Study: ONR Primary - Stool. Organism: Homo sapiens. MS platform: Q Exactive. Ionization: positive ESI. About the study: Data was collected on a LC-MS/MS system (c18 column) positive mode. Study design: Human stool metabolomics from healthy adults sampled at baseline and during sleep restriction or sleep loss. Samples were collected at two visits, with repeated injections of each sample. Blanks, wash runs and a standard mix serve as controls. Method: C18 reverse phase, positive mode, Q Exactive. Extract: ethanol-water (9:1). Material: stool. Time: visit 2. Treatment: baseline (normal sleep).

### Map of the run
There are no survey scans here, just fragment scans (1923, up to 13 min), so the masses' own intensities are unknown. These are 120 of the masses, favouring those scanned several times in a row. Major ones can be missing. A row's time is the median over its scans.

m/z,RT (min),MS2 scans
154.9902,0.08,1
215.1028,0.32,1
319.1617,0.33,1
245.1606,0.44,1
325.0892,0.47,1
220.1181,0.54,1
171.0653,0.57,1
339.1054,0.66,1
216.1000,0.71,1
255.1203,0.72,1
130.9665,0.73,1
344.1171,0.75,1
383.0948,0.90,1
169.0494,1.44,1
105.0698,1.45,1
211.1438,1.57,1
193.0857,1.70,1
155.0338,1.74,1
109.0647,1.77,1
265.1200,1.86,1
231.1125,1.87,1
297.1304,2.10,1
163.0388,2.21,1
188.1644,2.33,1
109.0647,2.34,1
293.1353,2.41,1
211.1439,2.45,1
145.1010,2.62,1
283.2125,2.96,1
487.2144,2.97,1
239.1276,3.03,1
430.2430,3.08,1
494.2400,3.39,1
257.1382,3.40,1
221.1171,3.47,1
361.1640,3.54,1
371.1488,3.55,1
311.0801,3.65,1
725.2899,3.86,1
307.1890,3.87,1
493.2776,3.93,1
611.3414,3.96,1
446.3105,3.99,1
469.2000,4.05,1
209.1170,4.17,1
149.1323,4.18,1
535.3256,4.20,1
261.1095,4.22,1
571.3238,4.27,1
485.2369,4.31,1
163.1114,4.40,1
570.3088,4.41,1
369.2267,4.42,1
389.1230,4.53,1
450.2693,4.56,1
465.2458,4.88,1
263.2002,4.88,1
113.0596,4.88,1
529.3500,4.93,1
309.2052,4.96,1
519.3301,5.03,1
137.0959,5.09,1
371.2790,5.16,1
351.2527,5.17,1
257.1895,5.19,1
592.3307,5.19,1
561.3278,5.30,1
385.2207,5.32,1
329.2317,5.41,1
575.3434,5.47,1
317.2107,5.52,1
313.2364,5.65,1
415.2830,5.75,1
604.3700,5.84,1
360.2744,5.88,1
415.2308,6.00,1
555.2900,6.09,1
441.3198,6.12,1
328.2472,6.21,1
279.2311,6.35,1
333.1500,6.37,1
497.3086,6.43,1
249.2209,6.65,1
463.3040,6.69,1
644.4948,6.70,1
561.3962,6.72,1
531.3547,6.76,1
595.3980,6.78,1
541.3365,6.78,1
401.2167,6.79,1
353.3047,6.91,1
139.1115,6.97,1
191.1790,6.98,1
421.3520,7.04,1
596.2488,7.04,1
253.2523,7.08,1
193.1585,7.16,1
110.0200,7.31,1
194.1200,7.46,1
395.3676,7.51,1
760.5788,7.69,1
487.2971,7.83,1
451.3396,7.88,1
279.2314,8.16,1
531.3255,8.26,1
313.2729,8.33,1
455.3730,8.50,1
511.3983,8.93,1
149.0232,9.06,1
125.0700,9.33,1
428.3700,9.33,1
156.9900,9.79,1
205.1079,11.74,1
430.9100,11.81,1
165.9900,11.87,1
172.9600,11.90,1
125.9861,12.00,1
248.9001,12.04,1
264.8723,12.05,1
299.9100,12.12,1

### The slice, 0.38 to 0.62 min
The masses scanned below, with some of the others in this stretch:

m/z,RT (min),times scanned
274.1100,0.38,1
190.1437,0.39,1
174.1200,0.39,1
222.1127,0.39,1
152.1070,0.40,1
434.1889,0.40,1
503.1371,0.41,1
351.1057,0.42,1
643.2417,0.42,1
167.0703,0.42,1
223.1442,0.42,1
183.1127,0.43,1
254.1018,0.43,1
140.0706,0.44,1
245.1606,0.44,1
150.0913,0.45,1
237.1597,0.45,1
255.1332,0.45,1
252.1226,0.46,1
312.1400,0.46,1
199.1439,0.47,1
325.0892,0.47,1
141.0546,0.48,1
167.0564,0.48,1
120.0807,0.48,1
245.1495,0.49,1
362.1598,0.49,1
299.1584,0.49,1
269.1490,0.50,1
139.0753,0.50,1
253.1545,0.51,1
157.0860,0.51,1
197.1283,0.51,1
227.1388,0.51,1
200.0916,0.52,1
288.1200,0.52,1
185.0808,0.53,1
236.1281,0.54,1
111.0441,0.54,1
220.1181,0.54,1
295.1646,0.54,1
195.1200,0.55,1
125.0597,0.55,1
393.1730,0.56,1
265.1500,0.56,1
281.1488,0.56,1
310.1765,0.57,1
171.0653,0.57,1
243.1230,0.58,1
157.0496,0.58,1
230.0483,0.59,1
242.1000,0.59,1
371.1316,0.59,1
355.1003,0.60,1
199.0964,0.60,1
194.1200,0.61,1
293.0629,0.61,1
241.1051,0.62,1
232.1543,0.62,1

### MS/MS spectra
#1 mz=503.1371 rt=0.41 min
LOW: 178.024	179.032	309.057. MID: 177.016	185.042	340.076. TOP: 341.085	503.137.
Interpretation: C19H28NaO14+; most likely C19H28O14 as [M+Na]+. No structure assigned.
Peak formulas, by exact mass: m/z 177.016 C7H6NaO4+; m/z 179.032 C7H8NaO4+; m/z 185.042 C6H10NaO5+; m/z 309.057 C12H14NaO8+; m/z 341.085 C13H18NaO9+; m/z 503.137 precursor
Structure candidates for C19H28O14 [M+Na]+, most likely first: COc1cc(O)cc(OC2OC(CO)C(O)C(O)C2O)c1OC1OC(CO)C(O)C(O)C1O (in silico) 0.11; COc1c(OC2OC(CO)C(O)C(O)C2O)ccc(OC2OC(CO)C(O)C(O)C2O)c1O (in silico) 0.04; COc1cc(OC2OC(CO)C(O)C(O)C2O)cc(O)c1OC1OC(CO)C(O)C(O)C1O (in silico) 0.04; other 0.81

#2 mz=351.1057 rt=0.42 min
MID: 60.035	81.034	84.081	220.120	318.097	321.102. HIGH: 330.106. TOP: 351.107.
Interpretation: Low-mass fragments fit 84.081 C5H10N+, 81.034 C5H5O+.

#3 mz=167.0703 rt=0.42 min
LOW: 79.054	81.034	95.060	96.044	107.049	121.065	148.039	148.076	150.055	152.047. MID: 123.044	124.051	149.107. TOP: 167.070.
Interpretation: Neutral losses: CH2O2 to 121.065, C2H4O2 to 107.049. Low-mass fragments fit 123.044 C7H7O2+, 121.065 C8H9O+, 107.049 C7H7O+, 96.044 C5H6NO+, 95.060 C5H7N2+, 81.034 C5H5O+, 79.054 C6H7+.

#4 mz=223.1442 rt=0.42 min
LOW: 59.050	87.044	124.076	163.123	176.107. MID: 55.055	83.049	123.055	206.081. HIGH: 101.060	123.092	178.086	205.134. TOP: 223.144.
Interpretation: Ion formula C12H19N2O2+; adduct and structure open.
Peak formulas, by exact mass: m/z 55.055 C4H7+; m/z 59.050 C3H7O+; m/z 83.049 C5H7O+; m/z 87.044 C4H7O2+; m/z 101.060 C5H9O2+; m/z 123.055 C6H7N2O+; m/z 123.092 C7H11N2+; m/z 124.076 C7H10NO+ (C5H9NO lost); m/z 163.123 C10H15N2+ (C2H4O2 lost); m/z 176.107 C11H14NO+ (CH5NO lost); m/z 178.086 C10H12NO2+ (C2H7N lost); m/z 205.134 C12H17N2O+ (H2O lost); m/z 223.144 precursor

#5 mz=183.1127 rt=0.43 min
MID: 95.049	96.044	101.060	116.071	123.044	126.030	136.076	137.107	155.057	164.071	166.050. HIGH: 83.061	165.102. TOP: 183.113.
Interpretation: C9H15N2O2+; most likely C9H14N2O2 as [M+H]+. No structure assigned.
Peak formulas, by exact mass: m/z 83.061 C4H7N2+; m/z 95.049 C6H7O+ (C3H8N2O lost); m/z 96.044 C5H6NO+ (C4H9NO lost); m/z 101.060 C5H9O2+ (C4H6N2 lost); m/z 116.071 C5H10NO2+ (C4H5N lost); m/z 123.044 C7H7O2+ (C2H8N2 lost); m/z 136.076 C8H10NO+ (CH5NO lost); m/z 137.107 C8H13N2+ (CH2O2 lost); m/z 165.102 C9H13N2O+ (H2O lost); m/z 183.113 precursor

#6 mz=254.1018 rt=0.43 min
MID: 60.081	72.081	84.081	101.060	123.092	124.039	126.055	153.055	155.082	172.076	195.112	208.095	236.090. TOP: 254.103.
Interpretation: Ion formula C12H16NO5+; adduct and structure open.
Peak formulas, by exact mass: m/z 60.081 C3H10N+; m/z 72.081 C4H10N+; m/z 84.081 C5H10N+; m/z 101.060 C5H9O2+; m/z 124.039 C6H6NO2+; m/z 126.055 C6H8NO2+; m/z 153.055 C8H9O3+; m/z 172.076 C11H10NO+; m/z 254.103 precursor
Structure candidates for C12H15NO5 [M+H]+, most likely first: O=Cc1ccc2n1CC1(CC(O)C(CO)O1)OC2 0.16; O=Cc1ccc2n1CC1(CC(O)C(O)CO1)OC2 0.04; other 0.80

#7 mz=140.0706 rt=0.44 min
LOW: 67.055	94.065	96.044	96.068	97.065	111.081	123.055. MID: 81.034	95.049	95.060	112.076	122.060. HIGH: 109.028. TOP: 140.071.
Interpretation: Ion formula C7H10NO2+; adduct and structure open.
Peak formulas, by exact mass: m/z 67.055 C5H7+ (C2H3NO2 lost); m/z 81.034 C5H5O+ (C2H5NO lost); m/z 94.065 C6H8N+ (CH2O2 lost); m/z 95.049 C6H7O+ (CH3NO lost); m/z 96.044 C5H6NO+ (C2H4O lost); m/z 97.065 C6H9O+ (HNCO lost); m/z 109.028 C6H5O2+ (CH5N lost); m/z 112.076 C6H10NO+ (CO lost); m/z 122.060 C7H8NO+ (H2O lost); m/z 140.071 precursor

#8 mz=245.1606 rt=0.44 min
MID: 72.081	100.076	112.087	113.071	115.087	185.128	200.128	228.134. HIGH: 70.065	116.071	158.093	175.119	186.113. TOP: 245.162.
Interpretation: Tentative: C4:0 N-Acyl Arginine (C10H20N4O3, [M+H]+), CCCC(=O)NC(CCCN=C(N)N)C(=O)O, or a close isomer.
Peak formulas, by exact mass: m/z 70.065 C4H8N+; m/z 72.081 C4H10N+; m/z 100.076 C5H10NO+; m/z 112.087 C5H10N3+; m/z 113.071 C5H9N2O+; m/z 115.087 C5H11N2O+; m/z 116.071 C5H10NO2+; m/z 158.093 C6H12N3O2+ (C4H9NO lost); m/z 175.119 C6H15N4O2+ (C4H6O lost); m/z 185.128 C9H17N2O2+ (CH4N2O lost); m/z 186.113 C9H16NO3+ (CH5N3 lost); m/z 228.134 C10H18N3O3+ (NH3 lost); m/z 245.162 precursor

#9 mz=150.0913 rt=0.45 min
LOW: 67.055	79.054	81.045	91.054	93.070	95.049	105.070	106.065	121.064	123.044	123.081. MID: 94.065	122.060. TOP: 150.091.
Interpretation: Ion formula C9H12NO+; adduct and structure open.
Peak formulas, by exact mass: m/z 67.055 C5H7+ (C4H5NO lost); m/z 79.054 C6H7+ (C3H5NO lost); m/z 91.054 C7H7+ (C2H5NO lost); m/z 93.070 C7H9+ (C2H3NO lost); m/z 94.065 C6H8N+ (C3H4O lost); m/z 95.049 C6H7O+ (C3H5N lost); m/z 105.070 C8H9+ (CH3NO lost); m/z 106.065 C7H8N+ (C2H4O lost); m/z 121.064 C8H9O+ (CH3N lost); m/z 122.060 C7H8NO+ (C2H4 lost); m/z 123.081 C8H11O+ (HCN lost); m/z 150.091 precursor

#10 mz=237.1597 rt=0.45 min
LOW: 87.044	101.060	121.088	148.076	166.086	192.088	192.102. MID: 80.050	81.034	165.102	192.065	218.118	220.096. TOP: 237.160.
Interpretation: Tentative composition C13H21N2O2+.
Peak formulas, by exact mass: m/z 80.050 C5H6N+; m/z 81.034 C5H5O+; m/z 87.044 C4H7O2+; m/z 101.060 C5H9O2+; m/z 148.076 C9H10NO+ (C4H11NO lost); m/z 165.102 C9H13N2O+ (C4H8O lost); m/z 166.086 C9H12NO2+ (C4H9N lost); m/z 192.102 C11H14NO2+ (C2H7N lost); m/z 237.160 precursor

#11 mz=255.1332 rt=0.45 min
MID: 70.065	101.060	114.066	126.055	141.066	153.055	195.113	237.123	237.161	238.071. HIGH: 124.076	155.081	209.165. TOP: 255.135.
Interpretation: C12H19N2O4+; most likely C12H18N2O4 as [M+H]+. No structure assigned.
Peak formulas, by exact mass: m/z 70.065 C4H8N+; m/z 101.060 C5H9O2+; m/z 124.076 C7H10NO+; m/z 126.055 C6H8NO2+; m/z 141.066 C6H9N2O2+; m/z 153.055 C8H9O3+; m/z 155.081 C7H11N2O2+; m/z 195.113 C10H15N2O2+ (C2H4O2 lost); m/z 237.123 C12H17N2O3+ (H2O lost); m/z 255.135 precursor

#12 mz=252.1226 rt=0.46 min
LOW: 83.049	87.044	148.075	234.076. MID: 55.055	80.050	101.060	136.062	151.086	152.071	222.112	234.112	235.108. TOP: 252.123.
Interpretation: Ion formula C13H18NO4+; adduct and structure open.
Peak formulas, by exact mass: m/z 55.055 C4H7+; m/z 80.050 C5H6N+; m/z 83.049 C5H7O+; m/z 87.044 C4H7O2+; m/z 101.060 C5H9O2+; m/z 148.075 C9H10NO+; m/z 152.071 C8H10NO2+; m/z 222.112 C12H16NO3+ (CH2O lost); m/z 234.112 C13H16NO3+ (H2O lost); m/z 252.123 precursor

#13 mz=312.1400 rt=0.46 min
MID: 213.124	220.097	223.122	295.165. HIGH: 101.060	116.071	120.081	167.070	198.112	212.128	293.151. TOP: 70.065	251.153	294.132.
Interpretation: Low-mass fragments fit 120.081 C8H10N+, 116.071 C5H10NO2+, 101.060 C5H9O2+, 70.065 C4H8N+.

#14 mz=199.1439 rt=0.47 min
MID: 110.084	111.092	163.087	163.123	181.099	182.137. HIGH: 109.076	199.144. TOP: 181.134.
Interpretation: Ion formula C10H19N2O2+; adduct and structure open.
Peak formulas, by exact mass: m/z 109.076 C6H9N2+ (C4H10O2 lost); m/z 111.092 C6H11N2+ (C4H8O2 lost); m/z 163.123 C10H15N2+ (2 H2O lost); m/z 181.134 C10H17N2O+ (H2O lost); m/z 199.144 precursor

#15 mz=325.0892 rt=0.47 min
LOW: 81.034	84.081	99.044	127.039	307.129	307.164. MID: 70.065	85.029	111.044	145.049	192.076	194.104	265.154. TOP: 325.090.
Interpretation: Low-mass fragments fit 145.049 C6H9O4+, 127.039 C6H7O3+, 111.044 C6H7O2+, 99.044 C5H7O2+, 85.029 C4H5O2+, 84.081 C5H10N+, 81.034 C5H5O+, 70.065 C4H8N+.

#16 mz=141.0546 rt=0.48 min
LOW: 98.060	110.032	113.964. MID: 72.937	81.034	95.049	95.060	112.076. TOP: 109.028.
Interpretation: C7H9O3+; most likely C7H8O3 as [M+H]+. No structure assigned.
Peak formulas, by exact mass: m/z 81.034 C5H5O+ (C2H4O2 lost); m/z 95.049 C6H7O+ (CH2O2 lost); m/z 109.028 C6H5O2+ (CH4O lost)
Structure candidates for C7H8O3 [M+H]+, most likely first: 2-Methoxyhydroquinone, COc1cc(O)ccc1O 0.27; 3-Methoxycatechol, COc1cccc(O)c1O 0.05; 4-methoxybenzene-1,3-diol, COc1ccc(O)cc1O 0.05; 2-methoxyresorcinol, COc1c(O)cccc1O 0.04; methyl (2E,4E)-6-oxohexa-2,4-dienoate, COC(=O)C=CC=CC=O 0.04; other 0.55

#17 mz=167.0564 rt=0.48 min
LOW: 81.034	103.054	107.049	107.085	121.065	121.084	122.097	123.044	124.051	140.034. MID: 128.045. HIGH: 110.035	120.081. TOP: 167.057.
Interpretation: Tentative composition C6H7N4O2+. This spectrum alone may not be enough to confirm it.

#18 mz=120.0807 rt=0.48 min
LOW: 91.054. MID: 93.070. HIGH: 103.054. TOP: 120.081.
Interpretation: Ion formula C8H10N+; adduct and structure open.
Peak formulas, by exact mass: m/z 91.054 C7H7+ (CH3N lost); m/z 93.070 C7H9+ (HCN lost); m/z 103.054 C8H7+ (NH3 lost); m/z 120.081 precursor

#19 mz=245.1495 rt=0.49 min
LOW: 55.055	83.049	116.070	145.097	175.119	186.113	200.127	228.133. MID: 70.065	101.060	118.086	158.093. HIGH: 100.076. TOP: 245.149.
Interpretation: C11H21N2O4+; most likely C11H20N2O4 as [M+H]+. No structure assigned.
Peak formulas, by exact mass: m/z 55.055 C4H7+; m/z 70.065 C4H8N+; m/z 83.049 C5H7O+; m/z 100.076 C5H10NO+; m/z 101.060 C5H9O2+; m/z 116.070 C5H10NO2+; m/z 118.086 C5H12NO2+; m/z 145.097 C6H13N2O2+; m/z 186.113 C9H16NO3+ (C2H5NO lost); m/z 200.127 C10H18NO3+ (CH3NO lost); m/z 245.149 precursor

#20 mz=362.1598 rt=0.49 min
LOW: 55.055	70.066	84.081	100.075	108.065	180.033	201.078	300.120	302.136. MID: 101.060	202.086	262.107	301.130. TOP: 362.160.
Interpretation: Candidate ion formulas, none certain: C19H24NO6+, score 0.74. Under C19H24NO6+: peaks explained: 262.107 C14H16NO4+, 202.086 C12H12NO2+, 101.060 C5H9O2+, 55.055 C4H7+.

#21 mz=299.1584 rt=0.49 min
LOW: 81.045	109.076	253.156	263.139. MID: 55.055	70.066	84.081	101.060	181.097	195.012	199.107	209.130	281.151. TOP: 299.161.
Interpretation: Tentative composition C14H23N2O5+. This scan alone may not settle the call.
Peak formulas, by exact mass: m/z 55.055 C4H7+; m/z 70.066 C4H8N+; m/z 81.045 C4H5N2+; m/z 84.081 C5H10N+; m/z 101.060 C5H9O2+; m/z 109.076 C6H9N2+; m/z 181.097 C9H13N2O2+; m/z 199.107 C9H15N2O3+; m/z 263.139 C14H19N2O3+ (2 H2O lost); m/z 299.161 precursor

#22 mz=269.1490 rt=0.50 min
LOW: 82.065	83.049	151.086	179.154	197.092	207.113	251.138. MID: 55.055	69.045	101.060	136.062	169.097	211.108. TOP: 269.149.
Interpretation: Tentative composition C13H21N2O4+.
Peak formulas, by exact mass: m/z 55.055 C4H7+; m/z 69.045 C3H5N2+; m/z 82.065 C5H8N+; m/z 83.049 C5H7O+; m/z 101.060 C5H9O2+; m/z 151.086 C8H11N2O+; m/z 169.097 C8H13N2O2+; m/z 179.154 C11H19N2+ (C2H2O4 lost); m/z 197.092 C9H13N2O3+ (C4H8O lost); m/z 207.113 C11H15N2O2+ (C2H6O2 lost); m/z 211.108 C10H15N2O3+ (C3H6O lost); m/z 251.138 C13H19N2O3+ (H2O lost); m/z 269.149 precursor

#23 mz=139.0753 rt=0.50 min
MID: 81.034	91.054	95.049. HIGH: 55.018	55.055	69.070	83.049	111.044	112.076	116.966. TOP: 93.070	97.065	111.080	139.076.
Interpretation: Ion formula C8H11O2+; adduct and structure open.
Peak formulas, by exact mass: m/z 55.018 C3H3O+ (C5H8O lost); m/z 55.055 C4H7+ (C4H4O2 lost); m/z 69.070 C5H9+ (C3H2O2 lost); m/z 81.034 C5H5O+ (C3H6O lost); m/z 83.049 C5H7O+ (C3H4O lost); m/z 91.054 C7H7+ (CH4O2 lost); m/z 93.070 C7H9+ (CH2O2 lost); m/z 95.049 C6H7O+ (C2H4O lost); m/z 97.065 C6H9O+ (C2H2O lost); m/z 111.044 C6H7O2+ (C2H4 lost); m/z 111.080 C7H11O+ (CO lost); m/z 139.076 precursor

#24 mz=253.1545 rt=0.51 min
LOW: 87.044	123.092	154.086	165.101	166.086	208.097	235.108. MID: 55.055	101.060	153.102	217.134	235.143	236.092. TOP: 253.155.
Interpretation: Ion formula C13H21N2O3+; adduct and structure open.
Peak formulas, by exact mass: m/z 55.055 C4H7+; m/z 87.044 C4H7O2+; m/z 101.060 C5H9O2+; m/z 123.092 C7H11N2+; m/z 153.102 C8H13N2O+; m/z 154.086 C8H12NO2+ (C5H9NO lost); m/z 166.086 C9H12NO2+ (C4H9NO lost); m/z 208.097 C11H14NO3+ (C2H7N lost); m/z 217.134 C13H17N2O+ (2 H2O lost); m/z 235.143 C13H19N2O2+ (H2O lost); m/z 253.155 precursor

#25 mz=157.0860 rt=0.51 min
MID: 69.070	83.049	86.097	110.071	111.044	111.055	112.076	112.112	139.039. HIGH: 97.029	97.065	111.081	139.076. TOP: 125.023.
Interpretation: Neutral losses: H2O to 139.076, CH2O2 to 111.081, C2H6O to 111.044, C2H4O2 to 97.065. Low-mass fragments fit 139.076 C8H11O2+, 112.076 C6H10NO+, 111.081 C7H11O+, 111.055 C5H7N2O+, 111.044 C6H7O2+, 110.071 C5H8N3+, 97.065 C6H9O+, 97.029 C5H5O2+, 83.049 C5H7O+, 69.070 C5H9+.

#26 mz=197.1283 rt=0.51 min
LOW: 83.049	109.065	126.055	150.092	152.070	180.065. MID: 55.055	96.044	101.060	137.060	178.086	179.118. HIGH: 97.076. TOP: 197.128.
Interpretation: Tentative composition C10H17N2O2+.
Peak formulas, by exact mass: m/z 55.055 C4H7+; m/z 83.049 C5H7O+; m/z 96.044 C5H6NO+; m/z 97.076 C5H9N2+; m/z 101.060 C5H9O2+ (C5H8N2 lost); m/z 109.065 C7H9O+ (C3H8N2O lost); m/z 126.055 C6H8NO2+ (C4H9N lost); m/z 137.060 C8H9O2+ (C2H8N2 lost); m/z 150.092 C9H12NO+ (CH5NO lost); m/z 152.070 C8H10NO2+ (C2H7N lost); m/z 179.118 C10H15N2O+ (H2O lost); m/z 197.128 precursor

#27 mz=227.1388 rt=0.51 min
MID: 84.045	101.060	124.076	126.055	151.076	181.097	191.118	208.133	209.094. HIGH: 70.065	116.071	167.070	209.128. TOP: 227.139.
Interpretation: C11H19N2O3+; most likely C11H18N2O3 as [M+H]+. No structure assigned.
Peak formulas, by exact mass: m/z 70.065 C4H8N+; m/z 84.045 C4H6NO+; m/z 101.060 C5H9O2+; m/z 116.071 C5H10NO2+; m/z 124.076 C7H10NO+; m/z 126.055 C6H8NO2+; m/z 151.076 C9H11O2+ (C2H8N2O lost); m/z 167.070 C9H11O3+ (C2H8N2 lost); m/z 181.097 C9H13N2O2+ (C2H6O lost); m/z 191.118 C11H15N2O+ (2 H2O lost); m/z 209.128 C11H17N2O2+ (H2O lost); m/z 227.139 precursor

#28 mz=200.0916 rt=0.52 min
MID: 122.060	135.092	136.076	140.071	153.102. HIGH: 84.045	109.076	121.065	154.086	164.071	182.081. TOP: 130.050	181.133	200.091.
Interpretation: Ion formula C9H14NO4+; adduct and structure open.
Peak formulas, by exact mass: m/z 84.045 C4H6NO+; m/z 121.065 C8H9O+ (CH5NO3 lost); m/z 122.060 C7H8NO+ (C2H6O3 lost); m/z 130.050 C5H8NO3+ (C4H6O lost); m/z 136.076 C8H10NO+ (CH2O2 + H2O lost); m/z 140.071 C7H10NO2+ (C2H4O2 lost); m/z 154.086 C8H12NO2+ (CH2O2 lost); m/z 164.071 C9H10NO2+ (2 H2O lost); m/z 182.081 C9H12NO3+ (H2O lost); m/z 200.091 precursor

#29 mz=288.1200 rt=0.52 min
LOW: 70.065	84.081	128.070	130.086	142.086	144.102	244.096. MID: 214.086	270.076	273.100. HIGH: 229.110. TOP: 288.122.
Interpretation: Low-mass fragments fit 144.102 C7H14NO2+, 84.081 C5H10N+.

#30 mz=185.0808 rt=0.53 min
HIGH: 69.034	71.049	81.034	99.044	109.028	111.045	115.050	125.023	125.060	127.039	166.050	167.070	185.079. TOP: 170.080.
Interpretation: Neutral losses: H2O to 167.070, C2H4O2 to 125.060. Low-mass fragments fit 127.039 C6H7O3+, 125.060 C7H9O2+, 125.023 C6H5O3+, 115.050 C4H7N2O2+, 111.045 C6H7O2+, 109.028 C6H5O2+, 99.044 C5H7O2+, 81.034 C5H5O+, 71.049 C4H7O+, 69.034 C4H5O+.

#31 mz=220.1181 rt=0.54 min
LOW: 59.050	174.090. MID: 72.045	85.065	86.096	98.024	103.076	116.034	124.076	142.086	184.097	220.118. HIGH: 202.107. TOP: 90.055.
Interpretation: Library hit: pantothenic acid; C9H17NO5; [M+H]+; CC(C)(CO)C(O)C(=O)NCCC(=O)O.
Peak formulas, by exact mass: m/z 59.050 C3H7O+; m/z 72.045 C3H6NO+; m/z 85.065 C5H9O+; m/z 86.096 C5H12N+; m/z 90.055 C3H8NO2+; m/z 98.024 C4H4NO2+; m/z 103.076 C5H11O2+; m/z 116.034 C4H6NO3+; m/z 124.076 C7H10NO+; m/z 142.086 C7H12NO2+ (C2H6O3 lost); m/z 184.097 C9H14NO3+ (2 H2O lost); m/z 202.107 C9H16NO4+ (H2O lost); m/z 220.118 precursor

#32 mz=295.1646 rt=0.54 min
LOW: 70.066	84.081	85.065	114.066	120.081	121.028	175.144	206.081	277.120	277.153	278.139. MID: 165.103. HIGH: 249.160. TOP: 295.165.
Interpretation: C15H23N2O4+; most likely C15H22N2O4 as [M+H]+. No structure assigned.
Peak formulas, by exact mass: m/z 70.066 C4H8N+; m/z 84.081 C5H10N+; m/z 85.065 C5H9O+; m/z 120.081 C8H10N+; m/z 121.028 C7H5O2+; m/z 165.103 C9H13N2O+; m/z 175.144 C8H19N2O2+; m/z 206.081 C11H12NO3+ (C4H11NO lost); m/z 249.160 C14H21N2O2+ (CH2O2 lost); m/z 278.139 C15H20NO4+ (NH3 lost); m/z 295.165 precursor

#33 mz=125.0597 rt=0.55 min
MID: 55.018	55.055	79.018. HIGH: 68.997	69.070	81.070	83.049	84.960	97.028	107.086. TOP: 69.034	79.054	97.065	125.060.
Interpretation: Ion formula C7H9O2+; adduct and structure open.
Peak formulas, by exact mass: m/z 55.018 C3H3O+ (C4H6O lost); m/z 55.055 C4H7+ (C3H2O2 lost); m/z 68.997 C3HO2+ (C4H8 lost); m/z 69.034 C4H5O+ (C3H4O lost); m/z 69.070 C5H9+ (C2O2 lost); m/z 79.018 C5H3O+ (C2H6O lost); m/z 79.054 C6H7+ (CH2O2 lost); m/z 81.070 C6H9+ (CO2 lost); m/z 83.049 C5H7O+ (C2H2O lost); m/z 97.028 C5H5O2+ (C2H4 lost); m/z 97.065 C6H9O+ (CO lost); m/z 125.060 precursor

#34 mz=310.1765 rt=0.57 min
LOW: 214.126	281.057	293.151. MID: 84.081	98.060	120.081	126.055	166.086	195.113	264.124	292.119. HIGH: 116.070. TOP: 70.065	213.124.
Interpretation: Low-mass fragments fit 126.055 C6H8NO2+, 120.081 C8H10N+, 116.070 C5H10NO2+, 98.060 C5H8NO+, 84.081 C5H10N+, 70.065 C4H8N+. Candidate ion formulas, none certain: C15H24N3O4+, score 0.39.

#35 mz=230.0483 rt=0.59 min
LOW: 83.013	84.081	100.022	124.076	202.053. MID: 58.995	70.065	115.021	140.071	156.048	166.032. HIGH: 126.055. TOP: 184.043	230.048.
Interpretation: C9H12NO4S+; most likely C9H11NO4S as [M+H]+. No structure assigned.
Peak formulas, by exact mass: m/z 58.995 C2H3S+; m/z 70.065 C4H8N+; m/z 83.013 C4H3O2+; m/z 84.081 C5H10N+; m/z 100.022 C4H6NS+; m/z 115.021 C5H7OS+; m/z 124.076 C7H10NO+; m/z 126.055 C6H8NO2+; m/z 140.071 C7H10NO2+ (C2H2O2S lost); m/z 156.048 C7H10NOS+ (C2H2O3 lost); m/z 166.032 C8H8NOS+ (CH2O2 + H2O lost); m/z 184.043 C8H10NO2S+ (CH2O2 lost); m/z 202.053 C8H12NO3S+ (CO lost); m/z 230.048 precursor
Structure candidates for C9H11NO4S [M+H]+, most likely first: CC1=C(C)C(=O)N(C(CS)C(=O)O)C1=O (in silico) 0.07; CC1=C(O)C(=O)C2(C)SCC(C(=O)O)N12 0.05; other 0.88

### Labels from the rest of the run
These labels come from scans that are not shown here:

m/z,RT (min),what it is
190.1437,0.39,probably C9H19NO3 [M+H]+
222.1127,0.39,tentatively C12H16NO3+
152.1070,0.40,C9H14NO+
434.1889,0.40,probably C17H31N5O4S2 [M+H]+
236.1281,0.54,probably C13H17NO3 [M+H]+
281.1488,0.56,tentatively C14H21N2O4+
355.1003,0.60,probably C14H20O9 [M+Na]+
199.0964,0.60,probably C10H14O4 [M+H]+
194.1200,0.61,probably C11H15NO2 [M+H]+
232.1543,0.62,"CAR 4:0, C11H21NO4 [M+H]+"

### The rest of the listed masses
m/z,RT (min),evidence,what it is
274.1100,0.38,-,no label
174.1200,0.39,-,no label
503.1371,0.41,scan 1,probably C19H28O14 [M+Na]+
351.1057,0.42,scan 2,no label
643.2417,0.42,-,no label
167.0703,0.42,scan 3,no label
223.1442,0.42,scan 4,C12H19N2O2+
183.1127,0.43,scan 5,probably C9H14N2O2 [M+H]+
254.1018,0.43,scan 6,C12H16NO5+
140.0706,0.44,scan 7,C7H10NO2+
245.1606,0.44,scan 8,"tentatively C4:0 N-Acyl Arginine or an isomer, C10H20N4O3 [M+H]+"
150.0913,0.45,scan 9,C9H12NO+
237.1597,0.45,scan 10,tentatively C13H21N2O2+
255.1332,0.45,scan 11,probably C12H18N2O4 [M+H]+
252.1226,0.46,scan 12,C13H18NO4+
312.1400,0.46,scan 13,no label
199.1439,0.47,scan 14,C10H19N2O2+
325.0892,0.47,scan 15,no label
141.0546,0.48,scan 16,probably C7H8O3 [M+H]+
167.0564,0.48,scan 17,tentatively C6H7N4O2+
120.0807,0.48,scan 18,C8H10N+
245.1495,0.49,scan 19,probably C11H20N2O4 [M+H]+
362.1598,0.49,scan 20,no label
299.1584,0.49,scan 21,tentatively C14H23N2O5+
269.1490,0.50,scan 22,tentatively C13H21N2O4+
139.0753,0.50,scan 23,C8H11O2+
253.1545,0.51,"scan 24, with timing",probably [M+NH4]+ of the molecule that gives 236.1281 (C13H17NO3)
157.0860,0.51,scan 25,no label
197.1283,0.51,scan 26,tentatively C10H17N2O2+
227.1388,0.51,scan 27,probably C11H18N2O3 [M+H]+
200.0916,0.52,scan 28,C9H14NO4+
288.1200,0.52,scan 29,no label
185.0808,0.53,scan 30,no label
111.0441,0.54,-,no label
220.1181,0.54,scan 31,"putatively pantothenic acid, C9H17NO5 [M+H]+"
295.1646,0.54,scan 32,probably C15H22N2O4 [M+H]+
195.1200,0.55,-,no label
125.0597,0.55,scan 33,C7H9O2+
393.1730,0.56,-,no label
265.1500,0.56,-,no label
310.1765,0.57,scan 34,no label
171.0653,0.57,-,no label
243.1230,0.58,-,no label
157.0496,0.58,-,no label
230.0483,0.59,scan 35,probably C9H11NO4S [M+H]+
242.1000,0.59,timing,probably [M+Na]+ of the molecule that gives 220.1181 (putatively pantothenic acid)
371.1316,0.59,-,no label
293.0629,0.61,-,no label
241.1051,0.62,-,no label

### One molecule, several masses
- At 0.54 min, 2 masses probably come from one molecule, C13H17NO3: 236.1281 [M+H]+ and 253.1545 [M+NH4]+.
- At 0.54 min, 2 masses probably come from one molecule, putatively pantothenic acid (C9H17NO5): 220.1181 [M+H]+ and 242.1000 [M+Na]+.